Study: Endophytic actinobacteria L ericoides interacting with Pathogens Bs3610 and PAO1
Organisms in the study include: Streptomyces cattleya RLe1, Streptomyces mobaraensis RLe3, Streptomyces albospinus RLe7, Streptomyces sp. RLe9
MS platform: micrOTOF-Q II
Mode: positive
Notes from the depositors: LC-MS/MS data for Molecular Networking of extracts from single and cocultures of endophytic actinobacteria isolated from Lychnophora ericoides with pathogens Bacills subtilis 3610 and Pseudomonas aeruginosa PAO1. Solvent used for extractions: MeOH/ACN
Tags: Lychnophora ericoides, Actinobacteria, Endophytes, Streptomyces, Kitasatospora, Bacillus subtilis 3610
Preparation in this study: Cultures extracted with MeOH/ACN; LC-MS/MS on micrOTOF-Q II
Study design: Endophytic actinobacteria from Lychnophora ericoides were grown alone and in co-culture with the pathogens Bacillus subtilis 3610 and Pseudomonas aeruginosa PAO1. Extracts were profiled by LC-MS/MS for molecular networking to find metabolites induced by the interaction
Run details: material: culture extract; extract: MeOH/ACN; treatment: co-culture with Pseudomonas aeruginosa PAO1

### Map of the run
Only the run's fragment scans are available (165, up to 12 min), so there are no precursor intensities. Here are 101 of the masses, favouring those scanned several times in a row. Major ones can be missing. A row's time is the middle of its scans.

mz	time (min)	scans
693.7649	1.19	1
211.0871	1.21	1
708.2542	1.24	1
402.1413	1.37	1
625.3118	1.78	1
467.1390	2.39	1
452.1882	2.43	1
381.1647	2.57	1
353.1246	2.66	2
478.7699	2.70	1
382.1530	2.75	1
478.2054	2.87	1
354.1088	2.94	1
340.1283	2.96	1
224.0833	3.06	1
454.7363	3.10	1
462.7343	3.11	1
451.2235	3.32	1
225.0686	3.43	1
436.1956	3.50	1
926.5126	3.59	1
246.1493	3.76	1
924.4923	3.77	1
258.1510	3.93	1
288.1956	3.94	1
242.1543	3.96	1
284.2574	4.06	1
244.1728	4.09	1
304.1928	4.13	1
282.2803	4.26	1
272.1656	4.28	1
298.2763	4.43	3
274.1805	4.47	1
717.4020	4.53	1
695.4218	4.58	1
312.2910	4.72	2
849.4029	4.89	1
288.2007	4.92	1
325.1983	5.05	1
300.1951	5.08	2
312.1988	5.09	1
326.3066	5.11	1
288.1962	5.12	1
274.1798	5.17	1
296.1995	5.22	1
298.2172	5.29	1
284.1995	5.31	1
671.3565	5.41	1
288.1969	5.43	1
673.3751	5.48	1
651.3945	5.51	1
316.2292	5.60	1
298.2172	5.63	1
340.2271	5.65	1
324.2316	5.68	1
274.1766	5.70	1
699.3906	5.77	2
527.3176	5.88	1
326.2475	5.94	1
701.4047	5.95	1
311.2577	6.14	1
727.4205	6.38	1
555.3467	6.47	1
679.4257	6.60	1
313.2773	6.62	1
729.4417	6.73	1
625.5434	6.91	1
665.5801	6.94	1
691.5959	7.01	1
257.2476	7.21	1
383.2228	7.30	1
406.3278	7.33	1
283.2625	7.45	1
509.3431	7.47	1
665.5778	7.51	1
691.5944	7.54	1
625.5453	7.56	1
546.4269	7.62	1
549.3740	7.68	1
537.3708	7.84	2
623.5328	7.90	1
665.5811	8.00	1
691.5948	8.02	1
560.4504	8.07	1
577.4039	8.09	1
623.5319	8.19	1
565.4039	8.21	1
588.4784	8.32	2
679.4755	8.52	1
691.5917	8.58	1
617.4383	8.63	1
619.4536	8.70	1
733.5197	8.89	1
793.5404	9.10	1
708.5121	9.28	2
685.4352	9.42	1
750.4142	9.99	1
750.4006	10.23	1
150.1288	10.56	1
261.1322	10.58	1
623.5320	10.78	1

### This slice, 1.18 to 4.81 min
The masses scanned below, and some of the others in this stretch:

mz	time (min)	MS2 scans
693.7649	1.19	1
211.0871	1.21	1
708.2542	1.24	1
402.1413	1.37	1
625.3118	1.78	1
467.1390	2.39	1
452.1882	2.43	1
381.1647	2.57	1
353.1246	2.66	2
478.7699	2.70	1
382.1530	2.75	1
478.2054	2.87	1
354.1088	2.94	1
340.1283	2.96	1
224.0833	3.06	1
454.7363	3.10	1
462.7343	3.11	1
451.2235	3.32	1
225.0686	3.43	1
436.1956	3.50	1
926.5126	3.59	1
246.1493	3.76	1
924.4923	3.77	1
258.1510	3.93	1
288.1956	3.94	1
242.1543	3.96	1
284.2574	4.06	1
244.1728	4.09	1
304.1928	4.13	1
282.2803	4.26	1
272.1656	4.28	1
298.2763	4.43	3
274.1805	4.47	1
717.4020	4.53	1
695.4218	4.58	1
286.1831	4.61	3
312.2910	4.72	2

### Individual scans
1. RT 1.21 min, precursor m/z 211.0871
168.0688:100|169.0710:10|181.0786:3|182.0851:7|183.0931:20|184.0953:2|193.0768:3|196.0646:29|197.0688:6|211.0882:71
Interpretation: [M+H]+ of Pyocyanin (C13H10N2O); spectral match. Cn1c2cccc(=O)c-2nc2ccccc21. Belongs to Organoheterocyclic compounds / Diazanaphthalenes.
Peaks:
- 183.0931 C12H11N2+
- 193.0768 C13H9N2+
- 211.0882 C13H11N2O+ (precursor)

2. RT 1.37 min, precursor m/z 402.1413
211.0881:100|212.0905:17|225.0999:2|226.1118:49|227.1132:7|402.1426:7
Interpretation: Mass differences fit C6H8O6 to 226.1118. Formula: undetermined. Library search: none.

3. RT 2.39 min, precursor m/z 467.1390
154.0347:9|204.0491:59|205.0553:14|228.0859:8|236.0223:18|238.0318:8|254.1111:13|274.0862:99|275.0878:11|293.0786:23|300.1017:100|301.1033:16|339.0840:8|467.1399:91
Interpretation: Formula candidates: C23H23N4O5S+ 0.72; C19H23N4O10+ 0.10. Top candidate: [M+H]+ of C23H22N4O5S. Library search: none.

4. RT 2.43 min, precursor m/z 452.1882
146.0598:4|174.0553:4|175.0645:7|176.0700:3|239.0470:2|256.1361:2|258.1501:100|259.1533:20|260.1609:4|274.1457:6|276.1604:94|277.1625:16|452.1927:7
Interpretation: Formula candidates: C17H30N3O11+ 0.16. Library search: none.

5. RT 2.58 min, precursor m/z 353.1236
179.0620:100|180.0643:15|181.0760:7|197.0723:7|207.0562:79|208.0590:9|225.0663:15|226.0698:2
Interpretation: Formula candidates: C18H17N4O4+ 0.09. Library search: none.

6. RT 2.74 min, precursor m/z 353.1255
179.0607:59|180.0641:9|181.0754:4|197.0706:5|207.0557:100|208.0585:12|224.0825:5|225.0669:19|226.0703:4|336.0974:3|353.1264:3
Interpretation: Formula candidates: C18H17N4O4+ 0.71. Top candidate: [M+H]+ of C18H16N4O4. If C18H17N4O4+: assigned product ions: 225.0669 C13H9N2O2+, 224.0825 C13H10N3O+, 207.0557 C13H7N2O+, 197.0706 C12H9N2O+, 179.0607 C12H7N2+. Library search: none.

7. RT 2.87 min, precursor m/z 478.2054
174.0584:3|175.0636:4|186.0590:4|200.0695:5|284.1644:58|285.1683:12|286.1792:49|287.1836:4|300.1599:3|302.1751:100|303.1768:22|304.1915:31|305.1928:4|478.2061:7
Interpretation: Mass differences fit C6H8O6 to 302.1751. Formula candidates: C28H32NO4S+ 0.28. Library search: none.

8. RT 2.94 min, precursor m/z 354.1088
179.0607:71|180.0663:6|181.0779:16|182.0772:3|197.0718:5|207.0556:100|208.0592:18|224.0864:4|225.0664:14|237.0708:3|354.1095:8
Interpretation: Likely formula C18H15N3O5 ([M+H]+, ion C18H16N3O5+). Estimated probability 0.96. Class: Carboxylic acids and derivatives.
Peaks:
- 179.0607 C12H7N2+
- 181.0779 C12H9N2+
- 197.0718 C12H9N2O+
- 207.0556 C13H7N2O+
- 225.0664 C13H9N2O2+
- 354.1095 C18H16N3O5+ (precursor)
Candidates for C18H15N3O5 [M+H]+, with the chance of each:
- 0.18 O=C(O)CCC(NC(=O)c1ccc2nc3ccccc3nc2c1)C(=O)O (in silico)
- 0.82 other

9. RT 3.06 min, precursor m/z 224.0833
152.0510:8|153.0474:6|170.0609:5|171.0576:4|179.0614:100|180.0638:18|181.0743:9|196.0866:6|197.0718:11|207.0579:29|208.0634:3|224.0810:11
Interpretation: [M+H]+, C13H9N3O, NC(=O)c1cccc2nc3ccccc3nc12, phenazine-1-carboxamide [level 2].
Peaks:
- 152.0510 C11H6N+
- 170.0609 C11H8NO+
- 179.0614 C12H7N2+
- 197.0718 C12H9N2O+
- 207.0579 C13H7N2O+
- 224.0810 C13H10N3O+ (precursor)

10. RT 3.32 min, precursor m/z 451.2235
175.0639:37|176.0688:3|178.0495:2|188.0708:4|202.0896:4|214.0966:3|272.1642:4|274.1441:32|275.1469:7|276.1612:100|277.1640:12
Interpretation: Ion formula probably C26H31N2O5+. Estimated probability 0.50.
Peaks:
- 272.1642 C17H22NO2+
- 274.1441 C16H20NO3+
- 276.1612 C16H22NO3+

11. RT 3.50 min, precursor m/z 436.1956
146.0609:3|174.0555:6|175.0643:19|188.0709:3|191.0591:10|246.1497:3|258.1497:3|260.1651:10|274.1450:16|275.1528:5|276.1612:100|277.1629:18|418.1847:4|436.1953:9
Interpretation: Ion formula probably C22H30NO8+. Estimated probability 0.59.
Peaks:
- 174.0555 C10H8NO2+
- 260.1651 C16H22NO2+
- 274.1450 C16H20NO3+
- 276.1612 C16H22NO3+
- 418.1847 C22H28NO7+
- 436.1953 C22H30NO8+ (precursor)

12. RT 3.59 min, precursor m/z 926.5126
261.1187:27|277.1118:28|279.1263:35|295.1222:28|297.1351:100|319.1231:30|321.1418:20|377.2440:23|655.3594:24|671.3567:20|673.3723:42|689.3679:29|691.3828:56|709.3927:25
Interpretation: Likely formula C47H75NO17 ([M+H]+, ion C47H76NO17+). Estimated probability 0.93.
Peaks:
- 297.1351 C15H21O6+
- 319.1231 C10H23O11+
- 655.3594 C30H55O15+
- 671.3567 C30H55O16+
- 673.3723 C30H57O16+
- 689.3679 C30H57O17+
- 691.3828 C30H59O17+
Candidates for C47H75NO17 [M+H]+, with the chance of each:
- 0.15 Amphotericin A, CC1C=CC=CCCC=CC=CC=CC=CC(OC2OC(C)C(O)C(N)C2O)CC2OC(O)(CC(O)CC(O)C(O)CCC(O)CC(O)CC(=O)OC(C)C(C)C1O)CC(O)C2C(=O)O
- 0.10 Nystatin, CC1C=CC=CCCC=CC=CC=CC=CC(OC2OC(C)C(O)C(N)C2O)CC2OC(O)(CC(O)C(O)CCC(O)CC(O)CC(O)CC(=O)OC(C)C(C)C1O)CC(O)C2C(=O)O
- 0.05 CC1C=CC=CCCC=CC=CC=CC=CCC(OC2OC(C)C(O)C(N)C2O)C2OC(O)(CC(O)C(O)CCC(O)CC(O)CC(O)CC(=O)OC(C)C(C)C1O)CC(O)C2C(=O)O
- 0.04 CC1C=CC=CCCC=CC=CC=CC=CC(OC2OC(C)C(O)C(N)C2O)CC(O)C(C(=O)O)C(O)CC(=O)CC(O)C(O)CCC(O)CC(O)CC(O)CC(=O)OC(C)C(C)C1O
- 0.03 CC(O)C(C)C1OC(=O)CC(O)CC(O)CC(O)CCC(O)C(O)CC2(O)CC(O)C(C(=O)O)C(CC(OC3OC(C)C(O)C(N)C3O)C=CC=CC=CC=CCCC=CC=CC1C)O2
- 0.63 other

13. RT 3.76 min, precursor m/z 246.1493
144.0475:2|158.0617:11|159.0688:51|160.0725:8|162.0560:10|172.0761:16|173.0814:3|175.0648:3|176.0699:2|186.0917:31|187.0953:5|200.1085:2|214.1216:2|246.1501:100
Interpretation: Likely formula C15H19NO2 ([M+H]+, ion C15H20NO2+). Estimated probability 1.00. Class: Quinolines and derivatives.
Peaks:
- 158.0617 C10H8NO+
- 162.0560 C9H8NO2+
- 172.0761 C11H10NO+
- 176.0699 C10H10NO2+
- 186.0917 C12H12NO+
- 200.1085 C13H14NO+
- 246.1501 C15H20NO2+ (precursor)
Candidates for C15H19NO2 [M+H]+, with the chance of each:
- 0.47 2-hexyl-1-hydroxyquinolin-4-one, CCCCCCc1cc(=O)c2ccccc2n1O
- 0.53 other

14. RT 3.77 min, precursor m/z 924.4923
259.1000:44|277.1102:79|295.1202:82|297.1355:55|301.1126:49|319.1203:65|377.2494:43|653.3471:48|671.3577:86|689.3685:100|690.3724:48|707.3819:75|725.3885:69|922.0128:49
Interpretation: Likely formula C47H73NO17 ([M+H]+, ion C47H74NO17+). Estimated probability 1.00.
Peaks:
- 277.1102 C15H17O5+
- 295.1202 C15H19O6+
- 297.1355 C15H21O6+
- 301.1126 C10H21O10+
- 319.1203 C17H19O6+
- 377.2494 C26H33O2+
- 707.3819 C34H59O15+
Candidates for C47H73NO17 [M+H]+, with the chance of each:
- 0.27 Amphotericin B, CC1C=CC=CC=CC=CC=CC=CC=CC(OC2OC(C)C(O)C(N)C2O)CC2OC(O)(CC(O)CC(O)C(O)CCC(O)CC(O)CC(=O)OC(C)C(C)C1O)CC(O)C2C(=O)O
- 0.22 CC1C=CC=CC=CC=CC=CC=CC=CC(OC2OC(C)C(O)C(N)C2O)CC2OC(O)(CC(O)C(O)CCC(O)CC(O)CC(O)CC(=O)OC(C)C(C)C1O)CC(O)C2C(=O)O
- 0.15 AmBiosone, CC1C=CC=CC=CC=CC=CC=CC=CC(OC2OC(C)C(O)C(N)C2O)CC2OC(O)(CC(O)CC(O)CCC(O)C(O)CC(O)CC(=O)OC(C)C(C)C1O)CC(O)C2C(=O)O
- 0.05 CC1C=CC=CC=CC=CC=CC=CC=CC(OC2OC(C)C(O)C(N)C2O)CC2OC(O)(CC(O)CC(O)CCC(O)CC(O)CC(O)C(=O)OC(C)C(C)C1O)CC(O)C2C(=O)O
- 0.03 CC1C=CC=CC=CC=CC=CC=CC=CC(OC2OC(C)C(O)C(N)C2O)CC2OC(O)(CC(O)CC(O)CC(O)CC(O)CC(O)CC(=O)OC(C)C(C)C1O)CC(O)C2C(=O)O
- 0.28 other

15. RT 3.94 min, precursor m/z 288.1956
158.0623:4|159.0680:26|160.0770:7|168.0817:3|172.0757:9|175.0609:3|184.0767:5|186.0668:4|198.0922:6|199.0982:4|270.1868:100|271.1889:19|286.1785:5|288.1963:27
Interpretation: Ion formula C18H26NO2+; adduct and structure open. Estimated probability 1.00. Class: Quinolines and derivatives.
Peaks:
- 160.0770 C10H10NO+
- 172.0757 C11H10NO+
- 270.1868 C18H24NO+
- 288.1963 C18H26NO2+ (precursor)

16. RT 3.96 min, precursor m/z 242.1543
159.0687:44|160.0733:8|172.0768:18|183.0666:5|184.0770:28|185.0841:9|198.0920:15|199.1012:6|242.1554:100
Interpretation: Formula C16H19NO, ion [M+H]+. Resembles 2-(hept-2-en-1-yl)quinolin-4(1H)-one (CCCCC=CCc1cc(=O)c2ccccc2[nH]1) but not peak for peak; possibly an isomer.
Peaks:
- 172.0768 C11H10NO+
- 184.0770 C12H10NO+
- 198.0920 C13H12NO+
- 242.1554 C16H20NO+ (precursor)

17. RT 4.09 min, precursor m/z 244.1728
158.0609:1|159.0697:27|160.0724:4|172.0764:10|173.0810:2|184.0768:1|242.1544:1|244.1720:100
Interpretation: Best structure, with high confidence: HHQ, CCCCCCCc1cc(=O)c2ccccc2[nH]1 (C16H21NO, [M+H]+). Estimated probability 0.92. Class: Quinolines and derivatives.
Peaks:
- 158.0609 C10H8NO+
- 172.0764 C11H10NO+
- 244.1720 C16H22NO+ (precursor)
Candidates for C16H21NO [M+H]+, with the chance of each:
- 0.92 HHQ, CCCCCCCc1cc(=O)c2ccccc2[nH]1
- 0.08 other

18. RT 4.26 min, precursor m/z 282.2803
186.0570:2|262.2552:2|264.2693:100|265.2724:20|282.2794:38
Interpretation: Likely formula C18H35NO ([M+H]+, ion C18H36NO+). Estimated probability 0.95.
Peaks:
- 264.2693 C18H34N+
- 282.2794 C18H36NO+ (precursor)

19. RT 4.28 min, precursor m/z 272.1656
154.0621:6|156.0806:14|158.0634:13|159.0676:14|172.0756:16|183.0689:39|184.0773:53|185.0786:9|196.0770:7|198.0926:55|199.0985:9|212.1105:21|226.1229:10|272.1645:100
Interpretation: Likely formula C17H21NO2 ([M+H]+, ion C17H22NO2+). Estimated probability 0.94.
Peaks:
- 156.0806 C11H10N+
- 172.0756 C11H10NO+
- 184.0773 C12H10NO+
- 198.0926 C13H12NO+
- 226.1229 C15H16NO+
- 272.1645 C17H22NO2+ (precursor)
Candidates for C17H21NO2 [M+H]+, with the chance of each:
- 0.18 HMHQ-N-oxide:db, CCCCC=CCc1c(C)c(O)c2ccccc2[n+]1[O-]
- 0.14 CCCCCCC=Cc1cc(=O)c2ccccc2n1O (in silico)
- 0.68 other

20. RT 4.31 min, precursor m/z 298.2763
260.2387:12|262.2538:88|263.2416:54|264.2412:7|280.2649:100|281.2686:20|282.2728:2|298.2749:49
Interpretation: A weak lead: SPB 18:2;O2, C18H35NO2, [M+H]+. Estimated probability 0.58.
Peaks:
- 262.2538 C18H32N+
- 280.2649 C18H34NO+
- 298.2749 C18H36NO2+ (precursor)

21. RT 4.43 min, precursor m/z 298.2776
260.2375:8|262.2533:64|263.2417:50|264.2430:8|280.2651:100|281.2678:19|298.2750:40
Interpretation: Ion formula probably C18H36NO2+. Estimated probability 0.52.
Peaks:
- 262.2533 C18H32N+
- 280.2651 C18H34NO+
- 298.2750 C18H36NO2+ (precursor)

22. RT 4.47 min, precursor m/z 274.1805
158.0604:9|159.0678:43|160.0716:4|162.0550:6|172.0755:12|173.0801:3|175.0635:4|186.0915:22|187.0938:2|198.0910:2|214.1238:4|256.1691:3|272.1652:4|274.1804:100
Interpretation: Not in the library, but it fragments like a known compound (CCCCCC=CCc1c(C)c(O)c2ccccc2[n+]1[O-]) offset by -12.0000 = -C. Likely C17H23NO2, observed as [M+H]+. Treat the relationship as a lead only.
Peaks:
- 158.0604 C10H8NO+
- 162.0550 C9H8NO2+
- 172.0755 C11H10NO+
- 186.0915 C12H12NO+
- 214.1238 C14H16NO+
- 256.1691 C17H22NO+
- 274.1804 C17H24NO2+ (precursor)

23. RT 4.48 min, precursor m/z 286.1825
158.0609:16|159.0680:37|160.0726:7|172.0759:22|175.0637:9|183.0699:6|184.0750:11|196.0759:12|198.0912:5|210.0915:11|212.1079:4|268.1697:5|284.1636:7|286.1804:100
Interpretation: [M+H]+ of C18H23NO2; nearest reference CCCCCC=CCc1c(C)c(O)c2ccccc2[n+]1[O-], or a close isomer.
Peaks:
- 158.0609 C10H8NO+
- 172.0759 C11H10NO+
- 184.0750 C12H10NO+
- 198.0912 C13H12NO+
- 212.1079 C14H14NO+
- 268.1697 C18H22NO+
- 286.1804 C18H24NO2+ (precursor)

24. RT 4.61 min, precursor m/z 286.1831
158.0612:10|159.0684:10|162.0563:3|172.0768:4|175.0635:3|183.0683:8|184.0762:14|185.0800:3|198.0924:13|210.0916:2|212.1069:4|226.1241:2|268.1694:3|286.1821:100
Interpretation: Formula candidates: C18H24NO2+ 0.73. Top candidate: [M+H]+ of C18H23NO2. If C18H24NO2+: peaks explained: 268.1694 C18H22NO+, 226.1241 C15H16NO+, 212.1069 C14H14NO+, 198.0924 C13H12NO+, 184.0762 C12H10NO+, 172.0768 C11H10NO+, 162.0563 C9H8NO2+, 158.0612 C10H8NO+. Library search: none.

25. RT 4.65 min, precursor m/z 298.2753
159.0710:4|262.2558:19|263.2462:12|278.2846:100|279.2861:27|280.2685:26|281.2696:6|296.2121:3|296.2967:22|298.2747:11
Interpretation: Ion formula probably C18H36NO2+. Much of the strong signal is not assigned to this ion.

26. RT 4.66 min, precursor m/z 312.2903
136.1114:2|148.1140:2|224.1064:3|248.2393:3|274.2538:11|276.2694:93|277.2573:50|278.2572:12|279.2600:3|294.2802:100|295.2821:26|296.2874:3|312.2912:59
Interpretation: Mass differences fit H2O to 294.2802, 2 H2O to 276.2694. Formula: undetermined. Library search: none.

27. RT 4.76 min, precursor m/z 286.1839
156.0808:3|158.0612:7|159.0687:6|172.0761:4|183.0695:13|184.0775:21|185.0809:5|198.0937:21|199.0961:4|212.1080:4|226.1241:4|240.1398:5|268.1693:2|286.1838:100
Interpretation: Tentatively 1-hydroxy-2-(non-1-en-1-yl)quinolin-4-one, CCCCCCCC=Cc1cc(=O)c2ccccc2n1O (C18H23NO2, [M+H]+). Estimated probability 0.57.
Peaks:
- 156.0808 C11H10N+
- 158.0612 C10H8NO+
- 172.0761 C11H10NO+
- 184.0775 C12H10NO+
- 198.0937 C13H12NO+
- 212.1080 C14H14NO+
- 226.1241 C15H16NO+
- 240.1398 C16H18NO+
- 268.1693 C18H22NO+
- 286.1838 C18H24NO2+ (precursor)
Candidates for C18H23NO2 [M+H]+, with the chance of each:
- 0.57 1-hydroxy-2-(non-1-en-1-yl)quinolin-4-one, CCCCCCCC=Cc1cc(=O)c2ccccc2n1O
- 0.17 CCCCCC=CCc1c(C)c(O)c2ccccc2[n+]1[O-]
- 0.26 other

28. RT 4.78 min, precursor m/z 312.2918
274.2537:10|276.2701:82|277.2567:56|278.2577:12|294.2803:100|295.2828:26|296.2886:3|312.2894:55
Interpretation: Likely formula C19H37NO2 ([M+H]+, ion C19H38NO2+). Estimated probability 0.75.
Peaks:
- 276.2701 C19H34N+
- 294.2803 C19H36NO+
- 312.2894 C19H38NO2+ (precursor)

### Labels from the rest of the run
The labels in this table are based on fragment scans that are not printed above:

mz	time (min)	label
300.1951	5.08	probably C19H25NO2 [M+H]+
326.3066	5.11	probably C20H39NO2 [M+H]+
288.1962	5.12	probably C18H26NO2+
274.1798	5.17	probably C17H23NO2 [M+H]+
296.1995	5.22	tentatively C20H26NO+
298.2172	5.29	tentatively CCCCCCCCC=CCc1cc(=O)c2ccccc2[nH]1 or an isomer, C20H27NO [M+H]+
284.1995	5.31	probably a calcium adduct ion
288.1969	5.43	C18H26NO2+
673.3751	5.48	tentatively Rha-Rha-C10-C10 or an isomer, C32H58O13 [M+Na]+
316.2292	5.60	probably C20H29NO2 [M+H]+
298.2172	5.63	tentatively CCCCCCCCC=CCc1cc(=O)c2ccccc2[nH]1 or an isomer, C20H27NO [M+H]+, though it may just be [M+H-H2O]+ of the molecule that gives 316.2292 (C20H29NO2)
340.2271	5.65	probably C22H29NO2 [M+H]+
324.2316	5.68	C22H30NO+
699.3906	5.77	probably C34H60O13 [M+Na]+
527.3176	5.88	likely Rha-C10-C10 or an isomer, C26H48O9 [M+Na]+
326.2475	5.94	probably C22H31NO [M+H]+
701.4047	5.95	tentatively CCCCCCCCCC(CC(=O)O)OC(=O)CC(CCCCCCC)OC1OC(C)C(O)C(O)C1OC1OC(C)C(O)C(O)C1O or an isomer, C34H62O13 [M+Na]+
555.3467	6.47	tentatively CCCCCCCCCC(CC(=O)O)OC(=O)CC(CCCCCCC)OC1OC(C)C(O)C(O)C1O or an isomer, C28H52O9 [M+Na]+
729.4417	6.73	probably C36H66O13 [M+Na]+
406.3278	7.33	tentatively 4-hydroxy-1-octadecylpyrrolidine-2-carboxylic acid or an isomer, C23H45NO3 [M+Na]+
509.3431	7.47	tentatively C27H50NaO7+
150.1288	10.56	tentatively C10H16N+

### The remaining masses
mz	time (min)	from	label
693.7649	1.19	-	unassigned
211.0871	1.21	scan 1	putatively Pyocyanin, C13H10N2O [M+H]+
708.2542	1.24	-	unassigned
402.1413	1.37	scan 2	unassigned
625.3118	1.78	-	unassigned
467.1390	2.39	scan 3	unassigned
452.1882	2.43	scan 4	unassigned
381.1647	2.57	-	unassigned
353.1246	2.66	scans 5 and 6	unassigned
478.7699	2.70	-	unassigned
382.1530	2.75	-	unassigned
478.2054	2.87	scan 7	unassigned
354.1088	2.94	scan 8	probably C18H15N3O5 [M+H]+
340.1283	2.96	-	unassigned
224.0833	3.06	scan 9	putatively phenazine-1-carboxamide, C13H9N3O [M+H]+
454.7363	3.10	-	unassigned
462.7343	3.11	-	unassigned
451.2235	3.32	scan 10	tentatively C26H31N2O5+
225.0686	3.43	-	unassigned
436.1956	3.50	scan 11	tentatively C22H30NO8+
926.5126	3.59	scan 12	probably C47H75NO17 [M+H]+
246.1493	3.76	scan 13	probably C15H19NO2 [M+H]+
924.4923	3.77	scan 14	probably C47H73NO17 [M+H]+
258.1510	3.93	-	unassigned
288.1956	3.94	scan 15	C18H26NO2+
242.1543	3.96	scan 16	tentatively 2-(hept-2-en-1-yl)quinolin-4(1H)-one or an isomer, C16H19NO [M+H]+
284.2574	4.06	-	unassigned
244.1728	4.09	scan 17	HHQ, C16H21NO [M+H]+
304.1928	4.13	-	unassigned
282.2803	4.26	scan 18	probably C18H35NO [M+H]+
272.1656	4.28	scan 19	probably C17H21NO2 [M+H]+
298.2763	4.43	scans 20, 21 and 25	tentatively SPB 18:2;O2, C18H35NO2 [M+H]+
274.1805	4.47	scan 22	probably C17H23NO2 [M+H]+
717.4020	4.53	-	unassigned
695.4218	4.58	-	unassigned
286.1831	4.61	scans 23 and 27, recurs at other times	tentatively CCCCCC=CCc1c(C)c(O)c2ccccc2[n+]1[O-] or an isomer, C18H23NO2 [M+H]+ (perhaps background, or a peak's tail)
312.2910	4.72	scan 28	probably C19H37NO2 [M+H]+
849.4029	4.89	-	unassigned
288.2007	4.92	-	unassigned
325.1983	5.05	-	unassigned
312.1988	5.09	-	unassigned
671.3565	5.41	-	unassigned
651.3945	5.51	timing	probably [M+H]+ of the molecule that gives 673.3751 (tentatively Rha-Rha-C10-C10 or an isomer)
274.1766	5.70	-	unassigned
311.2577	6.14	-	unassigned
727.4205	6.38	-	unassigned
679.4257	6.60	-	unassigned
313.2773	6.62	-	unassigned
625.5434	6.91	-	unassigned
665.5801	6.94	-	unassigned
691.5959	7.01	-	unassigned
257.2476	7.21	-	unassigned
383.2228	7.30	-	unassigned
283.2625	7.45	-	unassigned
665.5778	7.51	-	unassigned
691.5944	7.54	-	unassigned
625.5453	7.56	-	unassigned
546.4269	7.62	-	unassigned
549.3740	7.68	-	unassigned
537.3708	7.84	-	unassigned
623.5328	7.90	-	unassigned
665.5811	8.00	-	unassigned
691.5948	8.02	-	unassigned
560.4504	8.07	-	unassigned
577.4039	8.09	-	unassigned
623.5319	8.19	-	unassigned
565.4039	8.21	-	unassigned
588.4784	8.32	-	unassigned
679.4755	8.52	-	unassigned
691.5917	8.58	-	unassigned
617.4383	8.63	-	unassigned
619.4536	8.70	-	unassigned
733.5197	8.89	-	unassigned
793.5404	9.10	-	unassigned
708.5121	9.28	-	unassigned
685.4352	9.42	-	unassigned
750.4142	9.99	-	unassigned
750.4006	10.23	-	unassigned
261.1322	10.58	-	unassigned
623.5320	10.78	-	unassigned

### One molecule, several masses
- At 5.48 min, 2 masses probably come from one molecule, tentatively Rha-Rha-C10-C10 or an isomer (C32H58O13): 673.3751 [M+Na]+ and 651.3945 [M+H]+.